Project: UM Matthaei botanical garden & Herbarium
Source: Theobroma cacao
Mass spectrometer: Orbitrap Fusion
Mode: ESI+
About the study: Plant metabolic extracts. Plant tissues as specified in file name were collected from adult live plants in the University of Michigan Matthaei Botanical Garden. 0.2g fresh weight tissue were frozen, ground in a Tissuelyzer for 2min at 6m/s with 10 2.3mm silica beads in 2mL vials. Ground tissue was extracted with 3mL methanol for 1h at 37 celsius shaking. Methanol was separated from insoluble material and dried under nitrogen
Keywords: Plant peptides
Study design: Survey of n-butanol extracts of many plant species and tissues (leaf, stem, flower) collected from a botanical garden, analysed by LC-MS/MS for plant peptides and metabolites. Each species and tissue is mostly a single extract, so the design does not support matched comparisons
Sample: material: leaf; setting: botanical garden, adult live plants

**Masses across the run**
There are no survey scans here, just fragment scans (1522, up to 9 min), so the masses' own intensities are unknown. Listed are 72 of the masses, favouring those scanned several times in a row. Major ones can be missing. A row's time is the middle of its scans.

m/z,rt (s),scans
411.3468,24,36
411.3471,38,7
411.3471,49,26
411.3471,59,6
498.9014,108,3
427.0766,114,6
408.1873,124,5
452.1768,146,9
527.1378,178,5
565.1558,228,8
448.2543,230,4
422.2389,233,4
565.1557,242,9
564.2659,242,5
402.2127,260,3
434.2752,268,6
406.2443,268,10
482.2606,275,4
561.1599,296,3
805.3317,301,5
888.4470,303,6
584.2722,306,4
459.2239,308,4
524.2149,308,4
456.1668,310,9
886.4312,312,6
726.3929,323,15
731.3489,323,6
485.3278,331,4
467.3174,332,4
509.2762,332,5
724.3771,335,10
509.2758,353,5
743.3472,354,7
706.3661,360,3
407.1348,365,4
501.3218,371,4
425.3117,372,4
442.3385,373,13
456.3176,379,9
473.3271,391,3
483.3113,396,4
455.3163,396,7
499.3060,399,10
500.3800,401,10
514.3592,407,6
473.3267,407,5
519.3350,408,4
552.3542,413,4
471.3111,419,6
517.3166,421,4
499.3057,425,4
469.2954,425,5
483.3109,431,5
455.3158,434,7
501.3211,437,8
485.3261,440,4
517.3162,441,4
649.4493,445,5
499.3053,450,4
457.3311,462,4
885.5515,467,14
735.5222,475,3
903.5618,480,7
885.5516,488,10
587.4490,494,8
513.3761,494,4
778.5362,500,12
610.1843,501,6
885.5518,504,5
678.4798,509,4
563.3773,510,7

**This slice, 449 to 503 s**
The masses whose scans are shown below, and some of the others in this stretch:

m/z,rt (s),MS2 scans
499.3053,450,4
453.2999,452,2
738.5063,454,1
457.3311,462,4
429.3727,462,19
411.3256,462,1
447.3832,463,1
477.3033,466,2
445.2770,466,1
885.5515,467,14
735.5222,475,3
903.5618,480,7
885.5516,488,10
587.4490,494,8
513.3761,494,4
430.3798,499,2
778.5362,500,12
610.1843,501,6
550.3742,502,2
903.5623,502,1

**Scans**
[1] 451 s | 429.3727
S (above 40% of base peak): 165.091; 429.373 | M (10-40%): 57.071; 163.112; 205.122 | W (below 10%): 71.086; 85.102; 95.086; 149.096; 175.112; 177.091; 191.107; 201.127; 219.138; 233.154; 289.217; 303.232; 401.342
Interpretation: The ion is C29H49O2+.
Peak formulas, by exact mass:
  57.071 C4H9+
  71.086 C5H11+
  85.102 C6H13+
  95.086 C7H11+
  149.096 C10H13O+
  163.112 C11H15O+
  165.091 C10H13O2+
  175.112 C12H15O+
  177.091 C11H13O2+
  191.107 C12H15O2+
  201.127 C14H17O+
  205.122 C13H17O2+
  219.138 C14H19O2+
  429.373 precursor

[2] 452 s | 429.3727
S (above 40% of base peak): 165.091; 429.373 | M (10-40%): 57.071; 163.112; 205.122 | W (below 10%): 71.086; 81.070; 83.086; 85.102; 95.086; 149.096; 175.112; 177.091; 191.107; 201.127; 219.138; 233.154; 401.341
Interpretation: The ion is C29H49O2+.
Peak formulas, by exact mass:
  57.071 C4H9+
  71.086 C5H11+
  85.102 C6H13+
  95.086 C7H11+
  149.096 C10H13O+
  163.112 C11H15O+
  165.091 C10H13O2+
  175.112 C12H15O+
  177.091 C11H13O2+
  191.107 C12H15O2+
  205.122 C13H17O2+
  219.138 C14H19O2+
  233.154 C15H21O2+ (C14H28 lost)
  429.373 precursor

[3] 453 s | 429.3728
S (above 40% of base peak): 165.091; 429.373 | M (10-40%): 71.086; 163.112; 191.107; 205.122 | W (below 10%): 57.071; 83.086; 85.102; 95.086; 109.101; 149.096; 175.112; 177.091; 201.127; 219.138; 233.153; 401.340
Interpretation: The ion is C29H49O2+.
Peak formulas, by exact mass:
  57.071 C4H9+
  71.086 C5H11+
  85.102 C6H13+
  149.096 C10H13O+
  163.112 C11H15O+
  165.091 C10H13O2+
  175.112 C12H15O+
  177.091 C11H13O2+
  191.107 C12H15O2+
  205.122 C13H17O2+
  219.138 C14H19O2+
  233.153 C15H21O2+ (C14H28 lost)
  429.373 precursor

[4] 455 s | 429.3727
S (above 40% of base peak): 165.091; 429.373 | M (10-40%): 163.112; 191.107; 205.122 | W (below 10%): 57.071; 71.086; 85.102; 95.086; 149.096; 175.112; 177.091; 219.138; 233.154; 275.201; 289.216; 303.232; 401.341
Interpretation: The ion is C29H49O2+.
Peak formulas, by exact mass:
  57.071 C4H9+
  71.086 C5H11+
  85.102 C6H13+
  149.096 C10H13O+
  163.112 C11H15O+
  165.091 C10H13O2+
  175.112 C12H15O+
  177.091 C11H13O2+
  191.107 C12H15O2+
  205.122 C13H17O2+
  219.138 C14H19O2+
  233.154 C15H21O2+ (C14H28 lost)
  429.373 precursor

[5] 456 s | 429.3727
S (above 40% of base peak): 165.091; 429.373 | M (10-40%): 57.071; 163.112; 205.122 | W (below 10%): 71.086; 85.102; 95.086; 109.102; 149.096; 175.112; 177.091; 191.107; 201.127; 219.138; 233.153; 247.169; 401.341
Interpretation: The ion is C29H49O2+.
Peak formulas, by exact mass:
  57.071 C4H9+
  71.086 C5H11+
  85.102 C6H13+
  95.086 C7H11+
  149.096 C10H13O+
  163.112 C11H15O+
  165.091 C10H13O2+
  175.112 C12H15O+
  177.091 C11H13O2+
  191.107 C12H15O2+
  205.122 C13H17O2+
  219.138 C14H19O2+
  233.153 C15H21O2+ (C14H28 lost)
  429.373 precursor

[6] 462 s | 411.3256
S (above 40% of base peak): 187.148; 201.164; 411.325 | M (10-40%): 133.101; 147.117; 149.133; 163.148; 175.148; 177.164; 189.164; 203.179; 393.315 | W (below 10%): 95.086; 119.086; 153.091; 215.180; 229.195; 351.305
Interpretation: The ion is C28H43O2+.
Peak formulas, by exact mass:
  95.086 C7H11+
  119.086 C9H11+
  133.101 C10H13+
  147.117 C11H15+
  149.133 C11H17+
  153.091 C9H13O2+
  163.148 C12H19+
  175.148 C13H19+
  177.164 C13H21+
  187.148 C14H19+
  189.164 C14H21+
  201.164 C15H21+
  203.179 C15H23+
  215.180 C16H23+ (C12H20O2 lost)
  229.195 C17H25+ (C11H18O2 lost)
  351.305 C26H39+ (C2H4O2 lost)
  393.315 C28H41O+ (H2O lost)
  411.325 precursor

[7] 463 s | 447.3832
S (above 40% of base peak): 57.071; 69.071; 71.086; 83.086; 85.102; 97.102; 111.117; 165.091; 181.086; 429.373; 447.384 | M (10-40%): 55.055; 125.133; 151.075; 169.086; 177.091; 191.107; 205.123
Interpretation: Likely formula C29H50O3 ([M+H]+, ion C29H51O3+). Class: Prenol lipids.
Peak formulas, by exact mass:
  55.055 C4H7+
  57.071 C4H9+
  69.071 C5H9+
  71.086 C5H11+
  83.086 C6H11+
  85.102 C6H13+
  97.102 C7H13+
  111.117 C8H15+
  125.133 C9H17+
  151.075 C9H11O2+
  165.091 C10H13O2+
  169.086 C9H13O3+
  177.091 C11H13O2+
  181.086 C10H13O3+
  191.107 C12H15O2+
  205.123 C13H17O2+
  429.373 C29H49O2+ (H2O lost)
  447.384 precursor
Chance of each structure for C29H50O3 [M+H]+:
  Tocopherylquinone, CC1=C(C)C(=O)C(CCC(C)(O)CCCC(C)CCCC(C)CCCC(C)C)=C(C)C1=O: 0.28
  Cc1c(O)c(C)c2c(c1CO)OC(C)(CCCC(C)CCCC(C)CCCC(C)C)CC2: 0.13
  CC1=C(C)C2(O)OC(C)(CCCC(C)CCCC(C)CCCC(C)C)CCC2=C(C)C1=O: 0.08
  Cc1c(C)c2c(c(C)c1OO)CCC(C)(CCCC(C)CCCC(C)CCCC(C)C)O2: 0.07
  CC1=C(C)C2=C(CCC(C)(CCCC(C)CCCC(C)CCCC(C)C)O2)C(C)(O)C1=O: 0.07
  none of these: 0.37

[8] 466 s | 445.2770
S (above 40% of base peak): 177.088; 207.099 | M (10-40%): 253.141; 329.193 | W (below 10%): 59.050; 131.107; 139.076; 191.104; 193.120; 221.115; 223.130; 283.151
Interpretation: Ion formula probably C19H37N6O6+.
Peak formulas, by exact mass:
  177.088 C7H9N6+
  193.120 C8H13N6+
  207.099 C8H11N6O+
  223.130 C9H15N6O+
  283.151 C11H19N6O3+ (C8H18O3 lost)
  329.193 C13H25N6O4+ (C6H12O2 lost)

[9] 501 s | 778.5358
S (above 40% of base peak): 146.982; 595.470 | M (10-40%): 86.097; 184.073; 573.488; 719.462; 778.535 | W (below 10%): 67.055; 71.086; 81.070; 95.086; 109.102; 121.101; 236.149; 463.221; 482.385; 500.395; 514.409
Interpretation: Likely formula C42H78NO8P ([M+Na]+, ion C42H78NNaO8P+).
Peak formulas, by exact mass:
  86.097 C5H12N+
  146.982 C2H5NaO4P+
  236.149 C10H22NO5+
  719.462 C39H69NaO8P+ (C3H9N lost)
  778.535 precursor

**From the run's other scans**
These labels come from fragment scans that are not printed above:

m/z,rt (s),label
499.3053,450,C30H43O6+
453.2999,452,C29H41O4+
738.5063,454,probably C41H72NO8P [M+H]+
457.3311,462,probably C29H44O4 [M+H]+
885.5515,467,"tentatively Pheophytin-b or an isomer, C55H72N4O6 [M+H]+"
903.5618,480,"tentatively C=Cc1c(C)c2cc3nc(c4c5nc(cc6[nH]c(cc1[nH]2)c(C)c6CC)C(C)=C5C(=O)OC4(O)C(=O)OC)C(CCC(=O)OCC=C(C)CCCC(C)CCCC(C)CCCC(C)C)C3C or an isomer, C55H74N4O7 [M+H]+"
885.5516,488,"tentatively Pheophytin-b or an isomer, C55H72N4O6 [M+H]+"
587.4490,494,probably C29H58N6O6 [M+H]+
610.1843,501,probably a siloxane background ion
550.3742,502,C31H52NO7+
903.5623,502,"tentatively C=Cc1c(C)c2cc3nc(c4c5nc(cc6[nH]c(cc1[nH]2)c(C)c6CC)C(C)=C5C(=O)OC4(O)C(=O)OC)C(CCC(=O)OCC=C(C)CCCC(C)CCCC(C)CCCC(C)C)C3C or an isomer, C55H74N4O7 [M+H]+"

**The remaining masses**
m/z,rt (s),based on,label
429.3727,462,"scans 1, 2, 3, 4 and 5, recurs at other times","C29H49O2+ (perhaps background, or a peak's tail)"
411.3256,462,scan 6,C28H43O2+
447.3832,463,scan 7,probably C29H50O3 [M+H]+
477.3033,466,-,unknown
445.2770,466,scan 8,tentatively C19H37N6O6+
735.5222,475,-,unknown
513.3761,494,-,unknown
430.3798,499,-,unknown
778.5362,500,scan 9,probably C42H78NO8P [M+Na]+